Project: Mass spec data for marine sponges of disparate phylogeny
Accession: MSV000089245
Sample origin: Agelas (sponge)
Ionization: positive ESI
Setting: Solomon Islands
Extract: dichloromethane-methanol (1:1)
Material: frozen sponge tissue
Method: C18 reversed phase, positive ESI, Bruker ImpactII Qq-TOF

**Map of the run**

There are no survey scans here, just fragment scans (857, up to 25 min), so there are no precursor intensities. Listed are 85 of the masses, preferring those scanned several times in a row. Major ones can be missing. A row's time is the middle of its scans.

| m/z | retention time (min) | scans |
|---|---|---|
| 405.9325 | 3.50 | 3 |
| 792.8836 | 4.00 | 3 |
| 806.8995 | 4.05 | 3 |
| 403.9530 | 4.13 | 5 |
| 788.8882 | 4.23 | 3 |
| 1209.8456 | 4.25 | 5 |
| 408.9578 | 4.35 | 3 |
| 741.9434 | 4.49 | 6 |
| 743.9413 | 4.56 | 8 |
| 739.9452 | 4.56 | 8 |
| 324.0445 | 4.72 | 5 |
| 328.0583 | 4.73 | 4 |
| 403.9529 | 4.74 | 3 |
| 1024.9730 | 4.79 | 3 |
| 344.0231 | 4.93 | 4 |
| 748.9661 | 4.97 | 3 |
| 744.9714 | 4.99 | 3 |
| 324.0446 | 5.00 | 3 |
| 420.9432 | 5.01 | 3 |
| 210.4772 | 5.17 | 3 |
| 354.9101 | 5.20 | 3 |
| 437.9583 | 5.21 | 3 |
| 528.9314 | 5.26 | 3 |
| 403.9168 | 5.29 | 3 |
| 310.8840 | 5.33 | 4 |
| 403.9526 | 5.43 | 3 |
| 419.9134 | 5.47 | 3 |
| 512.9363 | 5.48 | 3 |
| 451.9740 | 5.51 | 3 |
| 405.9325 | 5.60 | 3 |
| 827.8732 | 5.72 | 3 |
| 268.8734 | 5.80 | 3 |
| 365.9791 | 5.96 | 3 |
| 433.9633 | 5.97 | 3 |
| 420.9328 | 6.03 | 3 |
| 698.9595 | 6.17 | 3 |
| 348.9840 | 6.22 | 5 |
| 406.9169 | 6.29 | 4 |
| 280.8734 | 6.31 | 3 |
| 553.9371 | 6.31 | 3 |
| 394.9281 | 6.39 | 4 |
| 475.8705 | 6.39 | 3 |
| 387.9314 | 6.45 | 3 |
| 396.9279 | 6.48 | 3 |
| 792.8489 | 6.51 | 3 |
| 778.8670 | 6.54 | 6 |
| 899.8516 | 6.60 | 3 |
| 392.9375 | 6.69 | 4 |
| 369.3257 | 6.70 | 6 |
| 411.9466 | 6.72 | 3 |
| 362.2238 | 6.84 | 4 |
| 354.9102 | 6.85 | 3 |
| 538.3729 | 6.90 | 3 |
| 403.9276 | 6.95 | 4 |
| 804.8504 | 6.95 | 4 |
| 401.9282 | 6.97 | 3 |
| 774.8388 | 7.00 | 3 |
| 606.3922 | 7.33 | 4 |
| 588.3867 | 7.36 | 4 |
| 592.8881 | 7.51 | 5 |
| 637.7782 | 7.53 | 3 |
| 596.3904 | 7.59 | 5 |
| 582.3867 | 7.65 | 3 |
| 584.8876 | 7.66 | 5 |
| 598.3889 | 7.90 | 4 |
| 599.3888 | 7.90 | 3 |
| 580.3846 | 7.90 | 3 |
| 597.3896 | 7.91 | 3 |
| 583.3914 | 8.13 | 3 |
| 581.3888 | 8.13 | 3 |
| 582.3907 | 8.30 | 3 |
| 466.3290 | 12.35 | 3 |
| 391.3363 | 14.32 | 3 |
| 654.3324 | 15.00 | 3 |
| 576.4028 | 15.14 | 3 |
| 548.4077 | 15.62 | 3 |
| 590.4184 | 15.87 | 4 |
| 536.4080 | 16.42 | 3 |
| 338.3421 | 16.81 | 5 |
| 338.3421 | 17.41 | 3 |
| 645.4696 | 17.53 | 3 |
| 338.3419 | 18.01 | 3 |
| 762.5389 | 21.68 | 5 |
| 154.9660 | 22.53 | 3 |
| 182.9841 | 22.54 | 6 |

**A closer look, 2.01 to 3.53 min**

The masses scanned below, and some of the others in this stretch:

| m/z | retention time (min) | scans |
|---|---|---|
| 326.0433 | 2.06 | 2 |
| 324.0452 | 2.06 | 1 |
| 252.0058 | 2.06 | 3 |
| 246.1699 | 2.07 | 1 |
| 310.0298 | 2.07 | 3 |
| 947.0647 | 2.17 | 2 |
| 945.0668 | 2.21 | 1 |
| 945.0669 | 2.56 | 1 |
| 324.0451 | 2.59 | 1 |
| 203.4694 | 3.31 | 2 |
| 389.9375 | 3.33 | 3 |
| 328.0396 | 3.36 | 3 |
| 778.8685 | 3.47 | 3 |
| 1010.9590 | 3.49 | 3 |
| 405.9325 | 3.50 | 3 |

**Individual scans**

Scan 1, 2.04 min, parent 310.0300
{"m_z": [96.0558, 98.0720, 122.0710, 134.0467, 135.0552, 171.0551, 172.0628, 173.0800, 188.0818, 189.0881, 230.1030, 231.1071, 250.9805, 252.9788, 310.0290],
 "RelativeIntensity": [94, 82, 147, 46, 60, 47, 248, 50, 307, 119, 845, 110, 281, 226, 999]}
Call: Likely formula C11H12BrN5O ([M+H]+, ion C11H13BrN5O+).
Annotated peaks: 310.0290 = precursor; 250.9805 = C10H8BrN2O+ (loss of CH5N3); 230.1030 = C11H12N5O+ (loss of HBr); 188.0818 = C10H10N3O+; 171.0551 = C10H7N2O+; 135.0552 = C7H7N2O+; 134.0467 = C5H4N5+; 122.0710 = C6H8N3+; 98.0720 = C4H8N3+; 96.0558 = C4H6N3+
Structure candidates for C11H12BrN5O [M+H]+, most likely first: Monobromoisophakellin, NC1=NC23CCCN2C(=O)c2[nH]cc(Br)c2C3N1 0.21; NC1=NC2n3c(Br)ccc3C(=O)N3CCCC23N1 0.05; monobromophakellin, NC1=NC23CCCN2C(=O)c2cc(Br)cn2C3N1 0.04; none of these 0.70

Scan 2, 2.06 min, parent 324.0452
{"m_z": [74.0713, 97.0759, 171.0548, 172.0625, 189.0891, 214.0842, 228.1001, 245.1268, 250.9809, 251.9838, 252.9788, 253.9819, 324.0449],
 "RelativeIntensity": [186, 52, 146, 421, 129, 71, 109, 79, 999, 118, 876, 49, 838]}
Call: Likely formula C12H14BrN5O ([M+H]+, ion C12H15BrN5O+).
Annotated peaks: 324.0449 = precursor; 250.9809 = C10H8BrN2O+ (loss of C2H7N3); 228.1001 = C12H12N4O+•; 189.0891 = C10H11N3O+•; 172.0625 = C8H6N5+; 171.0548 = C10H7N2O+; 97.0759 = C5H9N2+
Structure candidates for C12H14BrN5O [M+H]+, most likely first: CN1C(N)=NC23CCCN2C(=O)c2cc(Br)cn2C13 0.07; CN1C(N)=NC23CCCN2C(=O)c2[nH]cc(Br)c2C13 (in silico) 0.04; none of these 0.89

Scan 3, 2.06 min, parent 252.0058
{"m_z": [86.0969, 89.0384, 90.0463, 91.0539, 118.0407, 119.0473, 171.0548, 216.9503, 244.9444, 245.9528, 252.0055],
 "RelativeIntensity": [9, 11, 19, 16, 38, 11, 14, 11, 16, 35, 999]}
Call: Fragments with one fitting formula: 89.0384 C7H5+.

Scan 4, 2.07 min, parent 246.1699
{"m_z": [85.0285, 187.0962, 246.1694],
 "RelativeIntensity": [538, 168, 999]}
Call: The ion is C12H24NO4+.
Annotated peaks: 246.1694 = precursor; 187.0962 = C9H15O4+ (loss of C3H9N); 85.0285 = C4H5O2+

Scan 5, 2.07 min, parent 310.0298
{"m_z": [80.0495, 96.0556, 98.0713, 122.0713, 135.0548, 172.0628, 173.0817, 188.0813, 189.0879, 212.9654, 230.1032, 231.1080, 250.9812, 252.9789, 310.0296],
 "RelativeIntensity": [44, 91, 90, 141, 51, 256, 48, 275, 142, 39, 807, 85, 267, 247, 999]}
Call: Likely formula C11H12BrN5O ([M+H]+, ion C11H13BrN5O+).
Annotated peaks: 310.0296 = precursor; 250.9812 = C10H8BrN2O+ (loss of CH5N3); 230.1032 = C11H12N5O+ (loss of HBr); 212.9654 = C7H6BrN2O+ (loss of C4H7N3); 188.0813 = C10H10N3O+; 173.0817 = C9H9N4+; 172.0628 = C10H8N2O+•; 135.0548 = C7H7N2O+; 122.0713 = C6H8N3+; 98.0713 = C4H8N3+; 96.0556 = C4H6N3+; 80.0495 = C5H6N+
Structure candidates for C11H12BrN5O [M+H]+, most likely first: Monobromoisophakellin, NC1=NC23CCCN2C(=O)c2[nH]cc(Br)c2C3N1 0.21; NC1=NC2n3c(Br)ccc3C(=O)N3CCCC23N1 0.05; monobromophakellin, NC1=NC23CCCN2C(=O)c2cc(Br)cn2C3N1 0.04; none of these 0.70

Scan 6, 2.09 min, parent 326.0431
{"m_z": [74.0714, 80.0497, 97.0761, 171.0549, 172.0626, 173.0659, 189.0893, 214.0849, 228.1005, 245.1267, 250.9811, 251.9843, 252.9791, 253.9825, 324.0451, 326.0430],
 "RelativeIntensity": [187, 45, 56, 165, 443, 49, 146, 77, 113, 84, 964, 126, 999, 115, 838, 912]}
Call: Fragments with one fitting formula: 97.0761 C5H9N2+, 74.0714 C2H8N3+.

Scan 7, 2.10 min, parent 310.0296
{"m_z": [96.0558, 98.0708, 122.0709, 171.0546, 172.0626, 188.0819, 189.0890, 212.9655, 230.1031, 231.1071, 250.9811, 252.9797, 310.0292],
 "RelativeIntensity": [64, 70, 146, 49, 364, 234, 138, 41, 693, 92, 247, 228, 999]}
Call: Likely formula C11H12BrN5O ([M+H]+, ion C11H13BrN5O+).
Annotated peaks: 310.0292 = precursor; 250.9811 = C10H8BrN2O+ (loss of CH5N3); 230.1031 = C11H12N5O+ (loss of HBr); 212.9655 = C7H6BrN2O+ (loss of C4H7N3); 189.0890 = C10H11N3O+•; 188.0819 = C10H10N3O+; 172.0626 = C8H6N5+; 171.0546 = C10H7N2O+; 122.0709 = C6H8N3+; 98.0708 = C4H8N3+; 96.0558 = C4H6N3+
Structure candidates for C11H12BrN5O [M+H]+, most likely first: Monobromoisophakellin, NC1=NC23CCCN2C(=O)c2[nH]cc(Br)c2C3N1 0.21; NC1=NC2n3c(Br)ccc3C(=O)N3CCCC23N1 0.05; monobromophakellin, NC1=NC23CCCN2C(=O)c2cc(Br)cn2C3N1 0.04; none of these 0.70

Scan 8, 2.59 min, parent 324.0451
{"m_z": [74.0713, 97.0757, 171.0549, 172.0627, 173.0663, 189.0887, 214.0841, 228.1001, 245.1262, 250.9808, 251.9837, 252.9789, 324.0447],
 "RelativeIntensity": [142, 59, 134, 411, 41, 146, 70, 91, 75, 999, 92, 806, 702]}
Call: The ion is C12H15BrN5O+. Class: Carboxylic acids and derivatives.
Annotated peaks: 324.0447 = precursor; 250.9808 = C10H8BrN2O+ (loss of C2H7N3); 189.0887 = C10H11N3O+•; 171.0549 = C10H7N2O+; 97.0757 = C5H9N2+

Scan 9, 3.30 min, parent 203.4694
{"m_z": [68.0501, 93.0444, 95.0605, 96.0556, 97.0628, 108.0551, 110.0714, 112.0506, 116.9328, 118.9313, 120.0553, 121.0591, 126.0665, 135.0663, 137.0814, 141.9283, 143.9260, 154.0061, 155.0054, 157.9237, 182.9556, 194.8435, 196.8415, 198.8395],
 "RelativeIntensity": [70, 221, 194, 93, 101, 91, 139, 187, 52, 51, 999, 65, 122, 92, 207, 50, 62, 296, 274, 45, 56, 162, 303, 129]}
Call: Unknown.

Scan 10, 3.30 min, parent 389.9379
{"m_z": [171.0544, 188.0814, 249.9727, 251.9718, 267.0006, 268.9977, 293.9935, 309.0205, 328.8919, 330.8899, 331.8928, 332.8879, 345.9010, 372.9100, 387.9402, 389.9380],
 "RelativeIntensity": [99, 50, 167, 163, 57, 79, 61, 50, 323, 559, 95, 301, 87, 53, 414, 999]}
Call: Likely inorganic or metal-containing ion.

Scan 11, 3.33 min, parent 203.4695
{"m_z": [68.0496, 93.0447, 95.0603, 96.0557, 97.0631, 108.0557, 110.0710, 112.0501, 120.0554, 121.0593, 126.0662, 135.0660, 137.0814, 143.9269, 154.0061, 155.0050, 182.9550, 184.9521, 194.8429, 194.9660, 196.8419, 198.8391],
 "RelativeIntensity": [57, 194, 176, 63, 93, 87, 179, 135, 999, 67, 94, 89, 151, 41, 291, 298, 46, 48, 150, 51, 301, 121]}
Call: No confident match or formula.

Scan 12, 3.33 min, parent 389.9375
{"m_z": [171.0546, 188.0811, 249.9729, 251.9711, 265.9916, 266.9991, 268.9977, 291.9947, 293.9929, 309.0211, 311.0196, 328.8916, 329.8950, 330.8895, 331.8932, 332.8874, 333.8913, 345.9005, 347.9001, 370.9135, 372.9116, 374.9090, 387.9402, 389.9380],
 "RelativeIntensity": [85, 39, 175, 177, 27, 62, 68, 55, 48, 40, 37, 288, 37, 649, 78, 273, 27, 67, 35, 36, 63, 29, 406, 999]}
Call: Likely inorganic or metal-containing ion.

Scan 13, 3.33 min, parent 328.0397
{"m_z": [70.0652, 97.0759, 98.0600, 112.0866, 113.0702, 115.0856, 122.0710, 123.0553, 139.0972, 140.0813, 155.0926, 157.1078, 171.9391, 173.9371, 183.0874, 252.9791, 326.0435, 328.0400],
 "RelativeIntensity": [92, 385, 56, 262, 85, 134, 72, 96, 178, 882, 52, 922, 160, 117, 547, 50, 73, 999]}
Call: Likely formula C11H14BrN5O2 ([M+H]+, ion C11H15BrN5O2+).
Annotated peaks: 328.0400 = precursor; 183.0874 = C7H11N4O2+; 171.9391 = C5H3BrNO+; 157.1078 = C6H13N4O+; 155.0926 = C6H11N4O+; 140.0813 = C6H10N3O+; 139.0972 = C6H11N4+; 123.0553 = C6H7N2O+; 122.0710 = C6H8N3+; 113.0702 = C5H9N2O+; 112.0866 = C5H10N3+; 98.0600 = C5H8NO+; 97.0759 = C5H9N2+; 70.0652 = C4H8N+
Structure candidates for C11H14BrN5O2 [M+H]+, most likely first: NC1=NC(CCCNC(=O)c2cc(Br)c[nH]2)C(=O)N1 (in silico) 0.17; none of these 0.83

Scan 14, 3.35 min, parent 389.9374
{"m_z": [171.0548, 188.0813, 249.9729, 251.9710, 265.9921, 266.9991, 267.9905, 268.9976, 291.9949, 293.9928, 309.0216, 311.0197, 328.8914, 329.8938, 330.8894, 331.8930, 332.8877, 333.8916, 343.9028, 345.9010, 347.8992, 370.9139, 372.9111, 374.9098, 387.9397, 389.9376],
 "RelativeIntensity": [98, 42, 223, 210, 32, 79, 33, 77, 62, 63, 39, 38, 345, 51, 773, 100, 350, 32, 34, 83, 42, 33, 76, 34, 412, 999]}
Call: Likely inorganic or metal-containing ion.

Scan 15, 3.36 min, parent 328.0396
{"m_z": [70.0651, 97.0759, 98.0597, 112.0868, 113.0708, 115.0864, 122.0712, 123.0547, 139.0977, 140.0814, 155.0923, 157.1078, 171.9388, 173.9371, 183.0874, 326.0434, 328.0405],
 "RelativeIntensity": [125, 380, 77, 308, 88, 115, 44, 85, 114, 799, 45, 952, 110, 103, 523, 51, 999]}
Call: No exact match. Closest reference: a known compound, Nc1nc(C2CCNC(=O)c3[nH]c(Br)cc32)c(O)[nH]1 ([M+H]+ 326.0247), shifted by +2.0157 (+H2). Ion C11H15BrN5O2+, neutral C11H14BrN5O2. The formula is firmer than the structure.
Annotated peaks: 328.0405 = precursor; 183.0874 = C7H11N4O2+; 171.9388 = C5H3BrNO+; 157.1078 = C6H13N4O+; 155.0923 = C6H11N4O+; 140.0814 = C6H10N3O+; 112.0868 = C5H10N3+; 98.0597 = C5H8NO+; 70.0651 = C4H8N+

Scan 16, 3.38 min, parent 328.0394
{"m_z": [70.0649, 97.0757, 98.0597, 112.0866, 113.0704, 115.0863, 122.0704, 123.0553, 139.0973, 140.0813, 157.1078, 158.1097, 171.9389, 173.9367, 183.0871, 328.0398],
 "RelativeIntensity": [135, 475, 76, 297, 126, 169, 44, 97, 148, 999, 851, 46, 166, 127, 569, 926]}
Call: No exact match. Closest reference: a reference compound, Nc1nc(C2CCNC(=O)c3[nH]c(Br)cc32)c(O)[nH]1 ([M+H]+ 326.0247), shifted by +2.0157 (+H2). Ion C11H15BrN5O2+, neutral C11H14BrN5O2. The scaffold is a hypothesis.
Annotated peaks: 328.0398 = precursor; 183.0871 = C7H11N4O2+; 171.9389 = C5H3BrNO+; 157.1078 = C6H13N4O+; 140.0813 = C6H10N3O+; 112.0866 = C5H10N3+; 98.0597 = C5H8NO+; 70.0649 = C4H8N+

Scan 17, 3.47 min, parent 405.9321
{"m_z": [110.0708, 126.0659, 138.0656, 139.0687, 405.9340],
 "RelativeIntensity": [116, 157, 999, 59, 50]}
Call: Fragments with one fitting formula: 138.0656 C6H8N3O+, 126.0659 C5H8N3O+, 110.0708 C5H8N3+.

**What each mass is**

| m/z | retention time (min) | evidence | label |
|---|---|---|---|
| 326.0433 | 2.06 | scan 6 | unknown |
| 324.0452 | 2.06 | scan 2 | probably C12H14BrN5O [M+H]+ |
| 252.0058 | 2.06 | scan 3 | unknown |
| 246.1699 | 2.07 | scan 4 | C12H24NO4+ |
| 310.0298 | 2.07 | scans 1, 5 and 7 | probably C11H12BrN5O [M+H]+ |
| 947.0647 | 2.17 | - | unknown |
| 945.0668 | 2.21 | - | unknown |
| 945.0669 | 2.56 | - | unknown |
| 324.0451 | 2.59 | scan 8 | C12H15BrN5O+ |
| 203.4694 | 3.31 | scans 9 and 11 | unknown |
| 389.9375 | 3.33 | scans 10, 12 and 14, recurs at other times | probably an inorganic or metal-containing ion (perhaps background, or a peak's tail) |
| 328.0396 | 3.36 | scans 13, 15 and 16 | probably C11H14BrN5O2 [M+H]+ |
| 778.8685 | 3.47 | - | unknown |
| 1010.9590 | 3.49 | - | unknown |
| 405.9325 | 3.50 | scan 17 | unknown |